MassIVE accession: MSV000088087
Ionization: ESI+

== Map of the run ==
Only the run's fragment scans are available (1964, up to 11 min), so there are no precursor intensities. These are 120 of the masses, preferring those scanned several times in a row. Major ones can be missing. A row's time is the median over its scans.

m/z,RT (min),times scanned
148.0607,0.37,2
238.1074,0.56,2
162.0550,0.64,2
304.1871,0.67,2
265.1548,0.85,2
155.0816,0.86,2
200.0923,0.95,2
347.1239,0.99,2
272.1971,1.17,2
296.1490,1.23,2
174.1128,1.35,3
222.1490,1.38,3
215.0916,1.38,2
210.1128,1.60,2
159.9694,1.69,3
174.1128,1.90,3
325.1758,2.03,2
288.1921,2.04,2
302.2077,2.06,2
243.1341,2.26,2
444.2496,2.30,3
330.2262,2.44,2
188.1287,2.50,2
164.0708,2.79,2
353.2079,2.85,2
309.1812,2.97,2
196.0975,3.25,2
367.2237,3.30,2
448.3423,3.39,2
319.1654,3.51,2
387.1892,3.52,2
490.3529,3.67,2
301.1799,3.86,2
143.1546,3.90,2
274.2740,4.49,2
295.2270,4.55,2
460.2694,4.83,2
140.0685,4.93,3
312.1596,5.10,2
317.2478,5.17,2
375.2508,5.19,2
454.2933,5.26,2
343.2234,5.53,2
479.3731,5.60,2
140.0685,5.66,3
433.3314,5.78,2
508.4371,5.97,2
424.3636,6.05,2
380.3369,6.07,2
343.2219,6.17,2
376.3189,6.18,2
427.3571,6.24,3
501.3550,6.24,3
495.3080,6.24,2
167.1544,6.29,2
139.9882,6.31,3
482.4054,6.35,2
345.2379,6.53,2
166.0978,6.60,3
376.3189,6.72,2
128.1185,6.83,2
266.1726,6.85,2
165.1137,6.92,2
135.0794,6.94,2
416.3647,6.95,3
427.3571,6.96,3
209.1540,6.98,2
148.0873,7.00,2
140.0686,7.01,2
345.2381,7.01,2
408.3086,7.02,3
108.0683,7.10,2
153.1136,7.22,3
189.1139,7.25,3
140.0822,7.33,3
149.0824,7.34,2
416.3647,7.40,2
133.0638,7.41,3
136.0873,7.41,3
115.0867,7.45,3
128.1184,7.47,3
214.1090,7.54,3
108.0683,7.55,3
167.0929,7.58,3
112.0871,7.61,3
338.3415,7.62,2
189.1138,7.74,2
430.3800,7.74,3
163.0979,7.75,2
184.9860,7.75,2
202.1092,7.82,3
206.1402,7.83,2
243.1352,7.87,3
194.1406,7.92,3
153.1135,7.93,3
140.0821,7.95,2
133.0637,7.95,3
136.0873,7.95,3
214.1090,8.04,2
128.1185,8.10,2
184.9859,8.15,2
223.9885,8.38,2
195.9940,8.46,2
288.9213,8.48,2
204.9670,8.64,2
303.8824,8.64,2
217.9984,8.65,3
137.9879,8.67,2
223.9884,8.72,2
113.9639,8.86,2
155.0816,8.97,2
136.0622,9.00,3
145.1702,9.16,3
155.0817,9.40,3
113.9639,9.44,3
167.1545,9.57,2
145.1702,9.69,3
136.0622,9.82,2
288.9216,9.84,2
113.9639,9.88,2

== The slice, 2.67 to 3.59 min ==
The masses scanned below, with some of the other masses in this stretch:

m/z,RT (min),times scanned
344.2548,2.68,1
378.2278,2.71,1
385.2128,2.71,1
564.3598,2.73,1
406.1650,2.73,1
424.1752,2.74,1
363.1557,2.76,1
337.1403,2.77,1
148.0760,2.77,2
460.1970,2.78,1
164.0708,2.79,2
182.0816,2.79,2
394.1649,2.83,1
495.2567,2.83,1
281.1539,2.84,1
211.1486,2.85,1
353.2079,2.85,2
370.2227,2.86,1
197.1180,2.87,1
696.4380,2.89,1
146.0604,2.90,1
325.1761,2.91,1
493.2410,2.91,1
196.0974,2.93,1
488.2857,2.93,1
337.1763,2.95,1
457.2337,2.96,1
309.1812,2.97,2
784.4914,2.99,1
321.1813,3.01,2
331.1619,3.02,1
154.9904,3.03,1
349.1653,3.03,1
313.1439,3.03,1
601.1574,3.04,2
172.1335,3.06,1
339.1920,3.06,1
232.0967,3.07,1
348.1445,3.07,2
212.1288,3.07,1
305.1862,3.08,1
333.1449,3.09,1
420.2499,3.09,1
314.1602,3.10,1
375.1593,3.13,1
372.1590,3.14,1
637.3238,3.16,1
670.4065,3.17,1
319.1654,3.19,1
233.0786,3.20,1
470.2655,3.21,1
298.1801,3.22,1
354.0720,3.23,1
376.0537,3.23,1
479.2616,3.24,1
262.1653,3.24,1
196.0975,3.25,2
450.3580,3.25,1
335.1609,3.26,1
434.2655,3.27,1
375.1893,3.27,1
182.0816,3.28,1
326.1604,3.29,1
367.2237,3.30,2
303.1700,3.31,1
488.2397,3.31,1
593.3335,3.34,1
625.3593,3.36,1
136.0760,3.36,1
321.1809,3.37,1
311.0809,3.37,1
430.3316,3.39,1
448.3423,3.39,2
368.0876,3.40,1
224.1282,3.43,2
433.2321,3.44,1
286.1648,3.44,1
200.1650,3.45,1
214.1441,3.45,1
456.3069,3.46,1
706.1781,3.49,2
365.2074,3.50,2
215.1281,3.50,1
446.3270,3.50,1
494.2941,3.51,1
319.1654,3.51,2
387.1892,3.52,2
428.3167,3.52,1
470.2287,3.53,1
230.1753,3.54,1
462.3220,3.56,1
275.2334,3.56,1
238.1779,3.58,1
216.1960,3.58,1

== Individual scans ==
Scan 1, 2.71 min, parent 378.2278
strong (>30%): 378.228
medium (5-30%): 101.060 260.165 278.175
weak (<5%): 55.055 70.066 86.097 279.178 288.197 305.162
Assigned ions: 288.197 C18H26NO2+, 278.175 C16H24NO3+, 260.165 C16H22NO2+, 101.060 C5H9O2+, 86.097 C5H12N+, 55.055 C4H7+. C21H32NO5+; most likely C21H31NO5 as [M+H]+. No structure assigned. (p = 0.82)

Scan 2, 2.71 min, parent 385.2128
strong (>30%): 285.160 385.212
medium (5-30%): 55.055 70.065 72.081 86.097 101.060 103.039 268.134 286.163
Fragments with one fitting formula: 101.060 C5H9O2+, 86.097 C5H12N+, 72.081 C4H10N+, 70.065 C4H8N+, 55.055 C4H7+. Formula candidates: C22H29N2O4+, score 0.22. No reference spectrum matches.

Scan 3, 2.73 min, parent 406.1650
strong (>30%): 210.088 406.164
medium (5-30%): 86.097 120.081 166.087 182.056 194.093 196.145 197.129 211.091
Fragments with one fitting formula: 166.087 C9H12NO2+, 120.081 C8H10N+, 86.097 C5H12N+. Formula: undetermined. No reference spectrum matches.

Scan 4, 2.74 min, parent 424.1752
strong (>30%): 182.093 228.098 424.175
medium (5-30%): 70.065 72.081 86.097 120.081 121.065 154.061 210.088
Fragments with one fitting formula: 154.061 C6H8N3O2+, 121.065 C8H9O+, 120.081 C8H10N+, 86.097 C5H12N+, 70.065 C4H8N+. Formula: undetermined. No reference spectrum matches.

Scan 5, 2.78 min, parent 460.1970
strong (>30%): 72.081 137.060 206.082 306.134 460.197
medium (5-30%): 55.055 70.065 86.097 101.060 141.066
Fragments with one fitting formula: 141.066 C6H9N2O2+, 137.060 C8H9O2+, 101.060 C5H9O2+, 72.081 C4H10N+, 70.065 C4H8N+. Formula: undetermined. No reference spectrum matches.

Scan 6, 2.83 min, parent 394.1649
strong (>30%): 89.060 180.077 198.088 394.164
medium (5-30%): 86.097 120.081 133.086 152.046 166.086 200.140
Fragments with one fitting formula: 152.046 C6H6N3O2+, 133.086 C6H13O3+, 120.081 C8H10N+, 89.060 C4H9O2+, 86.097 C5H12N+. Formula: undetermined. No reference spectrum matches.

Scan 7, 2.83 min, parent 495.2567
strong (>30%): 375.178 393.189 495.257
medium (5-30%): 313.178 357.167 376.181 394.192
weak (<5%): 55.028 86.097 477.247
Fragments with one fitting formula: 86.097 C5H12N+. Formula: undetermined. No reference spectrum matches.

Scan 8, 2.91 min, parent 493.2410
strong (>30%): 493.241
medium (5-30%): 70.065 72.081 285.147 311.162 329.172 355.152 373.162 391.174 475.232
Mass differences fit H2O to 475.232. Fragments with one fitting formula: 72.081 C4H10N+, 70.065 C4H8N+. Formula: undetermined. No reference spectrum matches.

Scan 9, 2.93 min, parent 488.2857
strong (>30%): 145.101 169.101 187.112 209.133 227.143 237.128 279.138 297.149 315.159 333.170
Fragments with one fitting formula: 169.101 C13H13+, 145.101 C11H13+. Formula: undetermined. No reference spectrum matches.

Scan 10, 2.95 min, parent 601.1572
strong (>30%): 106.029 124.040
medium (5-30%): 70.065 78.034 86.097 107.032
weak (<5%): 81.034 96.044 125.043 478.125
Fragment formulas: 124.040 C6H6NO2+, 106.029 C6H4NO+. Tentatively Nicofuranose, O=C(OCC1OC(O)(COC(=O)c2cccnc2)C(OC(=O)c2cccnc2)C1OC(=O)c1cccnc1)c1cccnc1 or a related isomer (C30H24N4O10, [M+H]+). (p = 0.53). Class: Carboxylic acids and derivatives.
Chance of each structure for C30H24N4O10 [M+H]+:
Nicofuranose, O=C(OCC1OC(O)(COC(=O)c2cccnc2)C(OC(=O)c2cccnc2)C1OC(=O)c1cccnc1)c1cccnc1, p=30%
O=C(OCC(=O)C(OC(=O)c1cccnc1)C(OC(=O)c1cccnc1)C(O)COC(=O)c1cccnc1)c1cccnc1, p=4%
O=C(OCC1OC(OC(=O)c2cccnc2)C(O)C(OC(=O)c2cccnc2)C1OC(=O)c1cccnc1)c1cccnc1 (in silico), p=3%
O=C(OCC1OC(OC(=O)c2cccnc2)C(OC(=O)c2cccnc2)C(OC(=O)c2cccnc2)C1O)c1cccnc1 (in silico), p=3%
none of these, p=60%

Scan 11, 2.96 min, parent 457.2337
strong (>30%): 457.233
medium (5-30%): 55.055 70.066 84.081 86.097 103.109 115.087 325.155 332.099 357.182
Fragments with one fitting formula: 115.087 C5H11N2O+, 86.097 C5H12N+, 84.081 C5H10N+, 70.066 C4H8N+. Formula: undetermined. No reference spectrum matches.

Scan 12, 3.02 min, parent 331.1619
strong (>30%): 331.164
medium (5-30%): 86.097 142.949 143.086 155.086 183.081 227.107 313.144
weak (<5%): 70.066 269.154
C16H24N2NaO4+; most likely C16H24N2O4 as [M+Na]+. No structure assigned. This scan alone may not settle the call. (p = 0.72)

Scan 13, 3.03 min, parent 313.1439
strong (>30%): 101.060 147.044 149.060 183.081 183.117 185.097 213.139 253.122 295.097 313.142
Mass differences fit C2H4O2 to 253.122. Fragments with one fitting formula: 101.060 C5H9O2+. Formula: undetermined. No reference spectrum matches.

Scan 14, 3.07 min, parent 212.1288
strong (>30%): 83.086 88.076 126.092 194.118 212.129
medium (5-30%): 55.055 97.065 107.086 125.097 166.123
Mass differences fit H2O to 194.118, CH2O2 to 166.123, C5H7NO3 to 83.086. Assigned product ions: 194.118 C11H16NO2+, 126.092 C7H12NO+, 88.076 C4H10NO+, 83.086 C6H11+. C11H18NO3+; most likely C11H17NO3 as [M+H]+. No structure assigned. (p = 0.83)

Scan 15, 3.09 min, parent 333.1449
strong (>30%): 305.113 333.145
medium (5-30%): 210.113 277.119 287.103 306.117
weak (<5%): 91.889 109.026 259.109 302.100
Assigned ions: 305.113 C15H17N2O5+, 287.103 C15H15N2O4+, 277.119 C14H17N2O4+, 259.109 C14H15N2O3+, 210.113 C11H16NO3+. Best ion formula, uncertain: C17H21N2O5+. (p = 0.61).
Chance of each structure for C17H20N2O5 [M+H]+:
CCOC(=O)c1cnc2ccc(C(=O)OC)cc2c1NCC(C)O, p=21%
CCOC(=O)c1cnc2ccc(C(=O)OC)cc2c1NCCCO, p=21%
CCOC(=O)C(CC)c1cc2n(c(=O)c1C#N)CCC21OCCO1, p=4%
none of these, p=54%

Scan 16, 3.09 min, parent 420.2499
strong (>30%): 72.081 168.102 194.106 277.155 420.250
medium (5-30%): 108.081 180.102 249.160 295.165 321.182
Fragment formulas: 321.182 C17H25N2O4+, 295.165 C15H23N2O4+, 277.155 C15H21N2O3+, 249.160 C14H21N2O2+, 168.102 C9H14NO2+, 72.081 C4H10N+. The ion is C22H34N3O5+. (p = 0.98)

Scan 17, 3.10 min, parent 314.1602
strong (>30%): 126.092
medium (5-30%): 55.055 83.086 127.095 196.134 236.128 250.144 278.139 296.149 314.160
Assigned ions: 126.092 C7H12NO+, 83.086 C6H11+. The ion is C15H24NO6+. (p = 0.97) Class: Carboxylic acids and derivatives.

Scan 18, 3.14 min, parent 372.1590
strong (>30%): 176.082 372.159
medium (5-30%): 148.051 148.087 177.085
Peaks explained: 176.082 C9H10N3O+, 148.087 C8H10N3+, 148.051 C7H6N3O+. C19H22ClN5O, seen as [M+H]+; assigned to Trazodone, O=c1n(CCCN2CCN(c3cccc(Cl)c3)CC2)nc2ccccn12. (p = 1.00). Class: Diazinanes.
Chance of each structure for C19H22ClN5O [M+H]+:
Trazodone, O=c1n(CCCN2CCN(c3cccc(Cl)c3)CC2)nc2ccccn12, p=100%
none of these, p=0%

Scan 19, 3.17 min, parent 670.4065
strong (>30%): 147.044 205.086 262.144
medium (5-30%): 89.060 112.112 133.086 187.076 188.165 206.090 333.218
Fragments with one fitting formula: 133.086 C6H13O3+, 112.112 C7H14N+, 89.060 C4H9O2+. Formula candidates: C37H56N3O8+, score 0.34. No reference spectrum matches.

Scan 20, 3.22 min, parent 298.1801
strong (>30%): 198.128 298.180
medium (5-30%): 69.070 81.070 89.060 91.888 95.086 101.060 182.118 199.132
Assigned product ions: 198.128 C14H16N+, 182.118 C10H16NO2+, 101.060 C5H9O2+. C19H24NO2+; most likely C19H23NO2 as [M+H]+. No structure assigned. (p = 0.72)

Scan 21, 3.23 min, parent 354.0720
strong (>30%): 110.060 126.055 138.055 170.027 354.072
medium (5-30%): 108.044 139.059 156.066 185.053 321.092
Fragment formulas: 170.027 C7H8NO2S+, 110.060 C6H8NO+. Formula C15H13F2N3O3S, ion [M+H]+. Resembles 4'-O-Demethyl pantoprazole sulfide (COc1c(CSc2nc3ccc(OC(F)F)cc3[nH]2)[nH]ccc1=O) but not peak for peak; possibly an isomer.

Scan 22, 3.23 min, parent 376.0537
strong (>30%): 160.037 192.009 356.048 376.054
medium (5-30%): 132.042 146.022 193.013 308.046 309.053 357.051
Appears at about the same time as scan 21, and the two masses fit one molecule, C15H13F2N3O3S, as [M+H]+ there and [M+Na]+ here. Mass differences fit HF to 356.048. Fragments: 356.048 C15H12FN3NaO3S+, 308.046 C14H11N3NaO2S+, 160.037 C7H7NNaO2+. [M+Na]+ of C15H13F2N3O3S, probably 4'-O-Demethyl pantoprazole sulfide, COc1c(CSc2nc3ccc(OC(F)F)cc3[nH]2)[nH]ccc1=O. (p = 0.75). Class: Benzimidazoles.
Chance of each structure for C15H13F2N3O3S [M+Na]+:
4'-O-Demethyl pantoprazole sulfide, COc1c(CSc2nc3ccc(OC(F)F)cc3[nH]2)[nH]ccc1=O, p=75%
COc1c[nH]c(CSc2nc3ccc(OC(F)F)cc3[nH]2)cc1=O (in silico), p=3%
none of these, p=22%

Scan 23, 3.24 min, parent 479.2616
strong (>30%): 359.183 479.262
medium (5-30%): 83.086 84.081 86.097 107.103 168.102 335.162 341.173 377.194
Fragments with one fitting formula: 168.102 C9H14NO2+, 86.097 C5H12N+, 84.081 C5H10N+, 83.086 C6H11+. Formula: undetermined. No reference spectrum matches.

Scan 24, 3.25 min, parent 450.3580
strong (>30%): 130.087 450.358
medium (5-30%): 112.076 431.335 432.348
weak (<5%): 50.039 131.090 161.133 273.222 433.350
Fragment formulas: 432.348 C27H46NO3+, 161.133 C12H17+, 130.087 C6H12NO2+, 112.076 C6H10NO+. The ion is C27H48NO4+. (p = 0.96)

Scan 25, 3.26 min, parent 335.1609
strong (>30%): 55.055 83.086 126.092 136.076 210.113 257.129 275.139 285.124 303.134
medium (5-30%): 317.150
Peaks explained: 285.124 C16H17N2O3+, 257.129 C15H17N2O2+, 136.076 C8H10NO+, 126.092 C7H12NO+. C17H23N2O5+; most likely C17H22N2O5 as [M+H]+. No structure assigned. (p = 0.90)

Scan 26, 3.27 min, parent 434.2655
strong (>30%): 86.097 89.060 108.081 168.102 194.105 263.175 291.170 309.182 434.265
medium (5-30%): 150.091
Assigned product ions: 168.102 C9H14NO2+, 86.097 C5H12N+. The ion is C23H36N3O5+. (p = 0.98)

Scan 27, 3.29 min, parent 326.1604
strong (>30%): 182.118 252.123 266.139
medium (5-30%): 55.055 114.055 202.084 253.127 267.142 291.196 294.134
Mass differences fit CH4O to 294.134, C2H4O2 to 266.139. Fragment formulas: 294.134 C15H20NO5+, 266.139 C14H20NO4+, 252.123 C13H18NO4+, 182.118 C10H16NO2+. C16H24NO6+; most likely C16H23NO6 as [M+H]+. No structure assigned. (p = 0.74)

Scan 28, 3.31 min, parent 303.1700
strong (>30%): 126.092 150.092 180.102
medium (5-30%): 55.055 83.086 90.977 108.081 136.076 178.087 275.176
Fragments: 180.102 C10H14NO2+, 178.087 C10H12NO2+, 150.092 C9H12NO+, 136.076 C8H10NO+, 126.092 C7H12NO+, 83.086 C6H11+. The ion is C17H23N2O3+. (p = 0.98)

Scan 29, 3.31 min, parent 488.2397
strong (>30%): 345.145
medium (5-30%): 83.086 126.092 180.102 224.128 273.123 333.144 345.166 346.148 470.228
Fragment formulas: 345.145 C18H21N2O5+, 273.123 C15H17N2O3+. The ion is C25H34N3O7+. (p = 0.95)

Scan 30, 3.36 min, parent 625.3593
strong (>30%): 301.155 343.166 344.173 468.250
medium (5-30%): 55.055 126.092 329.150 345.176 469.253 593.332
C34H49N4O7+; most likely C34H48N4O7 as [M+H]+. No structure assigned. (p = 0.94) Class: Tetrapyrroles and derivatives.

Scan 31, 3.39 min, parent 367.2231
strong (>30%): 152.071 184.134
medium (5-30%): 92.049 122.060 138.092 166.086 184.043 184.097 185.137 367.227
Fragments: 184.134 C10H18NO2+, 166.086 C9H12NO2+, 152.071 C8H10NO2+, 138.092 C8H12NO+, 122.060 C7H8NO+, 92.049 C6H6N+. C19H31N2O5+; most likely C19H30N2O5 as [M+H]+. No structure assigned. (p = 0.96) Class: Pyridines and derivatives.

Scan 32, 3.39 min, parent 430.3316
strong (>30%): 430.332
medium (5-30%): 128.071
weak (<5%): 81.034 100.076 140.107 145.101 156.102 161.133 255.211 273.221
Peaks explained: 128.071 C6H10NO2+, 100.076 C5H10NO+. C27H44NO3+; most likely C27H43NO3 as [M+H]+. No structure assigned. (p = 0.91)

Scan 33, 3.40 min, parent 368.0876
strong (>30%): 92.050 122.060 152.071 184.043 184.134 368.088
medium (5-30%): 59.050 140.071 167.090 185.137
Peaks explained: 152.071 C8H10NO2+, 122.060 C7H8NO+, 92.050 C6H6N+, 59.050 C3H7O+. The ion is C16H16F2N3O3S+. (p = 0.99) Class: Benzimidazoles.

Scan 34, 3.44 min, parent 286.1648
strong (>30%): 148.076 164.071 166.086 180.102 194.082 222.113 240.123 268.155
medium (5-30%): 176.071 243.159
Fragment formulas: 268.155 C14H22NO4+, 240.123 C12H18NO4+, 222.113 C12H16NO3+, 180.102 C10H14NO2+, 166.086 C9H12NO2+, 148.076 C9H10NO+. The ion is C14H24NO5+. (p = 0.95)

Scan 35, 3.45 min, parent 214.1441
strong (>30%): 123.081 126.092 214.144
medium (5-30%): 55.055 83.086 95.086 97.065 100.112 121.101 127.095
Assigned ions: 126.092 C7H12NO+, 123.081 C8H11O+. The ion is C11H20NO3+. (p = 0.99)

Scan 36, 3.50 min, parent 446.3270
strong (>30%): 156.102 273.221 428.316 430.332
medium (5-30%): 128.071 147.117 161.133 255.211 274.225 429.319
Assigned ions: 428.316 C27H42NO3+, 273.221 C19H29O+, 161.133 C12H17+, 156.102 C8H14NO2+. The ion is C27H44NO4+. (p = 1.00) Class: Steroids and steroid derivatives.

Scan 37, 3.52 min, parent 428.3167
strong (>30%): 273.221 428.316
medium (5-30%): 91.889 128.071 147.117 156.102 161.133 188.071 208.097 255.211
Assigned ions: 273.221 C19H29O+, 161.133 C12H17+. Best ion formula, uncertain: C27H42NO3+. (p = 0.71)

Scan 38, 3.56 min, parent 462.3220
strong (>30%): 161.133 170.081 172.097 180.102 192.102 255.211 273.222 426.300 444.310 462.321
Fragments: 426.300 C27H40NO3+, 273.222 C19H29O+, 192.102 C11H14NO2+, 172.097 C8H14NO3+. The ion is C27H44NO5+. (p = 0.99) Class: Steroids and steroid derivatives.

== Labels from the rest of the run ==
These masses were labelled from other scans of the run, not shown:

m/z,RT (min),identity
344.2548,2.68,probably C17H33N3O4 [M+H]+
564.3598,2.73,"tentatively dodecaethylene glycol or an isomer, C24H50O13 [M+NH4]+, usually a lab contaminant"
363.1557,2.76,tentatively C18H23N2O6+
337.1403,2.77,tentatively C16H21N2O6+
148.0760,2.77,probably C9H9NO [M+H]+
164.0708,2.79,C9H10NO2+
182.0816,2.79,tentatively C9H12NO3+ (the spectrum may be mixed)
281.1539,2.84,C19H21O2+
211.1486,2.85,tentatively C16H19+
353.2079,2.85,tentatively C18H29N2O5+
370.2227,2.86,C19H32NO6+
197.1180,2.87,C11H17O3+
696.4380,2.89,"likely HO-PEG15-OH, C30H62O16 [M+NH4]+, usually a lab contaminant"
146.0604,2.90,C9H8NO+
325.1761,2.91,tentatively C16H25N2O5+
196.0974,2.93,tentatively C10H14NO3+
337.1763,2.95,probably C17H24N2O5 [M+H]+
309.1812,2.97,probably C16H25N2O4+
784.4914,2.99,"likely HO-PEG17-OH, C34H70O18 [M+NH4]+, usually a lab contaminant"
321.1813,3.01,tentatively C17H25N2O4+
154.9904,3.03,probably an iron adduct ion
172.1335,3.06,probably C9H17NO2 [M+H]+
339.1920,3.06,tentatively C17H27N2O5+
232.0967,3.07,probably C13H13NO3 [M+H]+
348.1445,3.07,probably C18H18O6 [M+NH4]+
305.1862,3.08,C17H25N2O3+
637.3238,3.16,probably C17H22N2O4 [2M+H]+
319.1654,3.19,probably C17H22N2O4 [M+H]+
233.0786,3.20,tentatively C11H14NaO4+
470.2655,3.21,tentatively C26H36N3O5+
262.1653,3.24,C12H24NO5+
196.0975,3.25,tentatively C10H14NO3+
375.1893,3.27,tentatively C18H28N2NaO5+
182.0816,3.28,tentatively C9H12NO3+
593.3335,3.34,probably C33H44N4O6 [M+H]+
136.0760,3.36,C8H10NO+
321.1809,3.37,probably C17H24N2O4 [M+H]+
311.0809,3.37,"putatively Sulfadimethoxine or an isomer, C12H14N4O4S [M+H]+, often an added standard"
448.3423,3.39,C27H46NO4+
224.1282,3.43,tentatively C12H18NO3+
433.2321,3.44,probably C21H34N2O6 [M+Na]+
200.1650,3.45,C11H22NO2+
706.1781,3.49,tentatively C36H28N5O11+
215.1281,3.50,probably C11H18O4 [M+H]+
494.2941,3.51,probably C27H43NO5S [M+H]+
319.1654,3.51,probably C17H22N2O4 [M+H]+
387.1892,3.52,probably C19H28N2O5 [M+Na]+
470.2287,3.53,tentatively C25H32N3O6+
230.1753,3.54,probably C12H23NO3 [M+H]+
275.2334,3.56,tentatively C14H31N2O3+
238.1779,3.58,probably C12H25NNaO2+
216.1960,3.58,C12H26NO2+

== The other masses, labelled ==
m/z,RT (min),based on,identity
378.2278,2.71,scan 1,probably C21H31NO5 [M+H]+
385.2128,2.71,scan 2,unknown
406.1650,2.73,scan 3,unknown
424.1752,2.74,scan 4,unknown
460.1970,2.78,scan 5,unknown
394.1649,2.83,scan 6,unknown
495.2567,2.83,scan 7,unknown
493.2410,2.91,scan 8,unknown
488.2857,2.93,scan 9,unknown
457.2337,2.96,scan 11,unknown
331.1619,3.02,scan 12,probably C16H24N2O4 [M+Na]+
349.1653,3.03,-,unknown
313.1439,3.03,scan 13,unknown
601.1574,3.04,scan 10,"tentatively Nicofuranose or an isomer, C30H24N4O10 [M+H]+"
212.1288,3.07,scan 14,probably C11H17NO3 [M+H]+
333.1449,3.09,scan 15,tentatively C17H21N2O5+
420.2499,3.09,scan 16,C22H34N3O5+
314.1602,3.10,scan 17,C15H24NO6+
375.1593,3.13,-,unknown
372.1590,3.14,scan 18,"Trazodone, C19H22ClN5O [M+H]+"
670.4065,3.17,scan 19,unknown
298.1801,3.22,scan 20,probably C19H23NO2 [M+H]+
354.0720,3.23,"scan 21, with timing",probably [M+H]+ of the molecule that gives 376.0537 (likely 4'-O-Demethyl pantoprazole sulfide)
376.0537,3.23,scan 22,"likely 4'-O-Demethyl pantoprazole sulfide, C15H13F2N3O3S [M+Na]+"
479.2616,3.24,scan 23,unknown
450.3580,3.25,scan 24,C27H48NO4+
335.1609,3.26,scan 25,probably C17H22N2O5 [M+H]+
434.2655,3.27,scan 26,C23H36N3O5+
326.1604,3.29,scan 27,probably C16H23NO6 [M+H]+
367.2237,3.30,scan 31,probably C19H30N2O5 [M+H]+
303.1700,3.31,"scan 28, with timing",probably [M+H-H2O]+ of the molecule that gives 321.1809 (C17H24N2O4)
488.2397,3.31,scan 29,C25H34N3O7+
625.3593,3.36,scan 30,probably C34H48N4O7 [M+H]+
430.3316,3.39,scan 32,probably C27H43NO3 [M+H]+
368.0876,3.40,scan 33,C16H16F2N3O3S+
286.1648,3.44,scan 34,C14H24NO5+
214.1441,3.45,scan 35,C11H20NO3+
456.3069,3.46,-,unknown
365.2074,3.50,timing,probably [M+H]+ of the molecule that gives 387.1892 (C19H28N2O5)
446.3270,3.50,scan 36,C27H44NO4+
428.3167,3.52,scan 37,tentatively C27H42NO3+
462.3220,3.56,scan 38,C27H44NO5+

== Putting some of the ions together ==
- At 3.23 min, 2 masses probably come from one molecule, likely 4'-O-Demethyl pantoprazole sulfide (C15H13F2N3O3S): 376.0537 [M+Na]+ and 354.0720 [M+H]+.
- At 3.37 min, 2 masses probably come from one molecule, C17H24N2O4: 321.1809 [M+H]+ and 303.1700 [M+H-H2O]+.
- At 3.52 min, 2 masses probably come from one molecule, C19H28N2O5: 387.1892 [M+Na]+ and 365.2074 [M+H]+.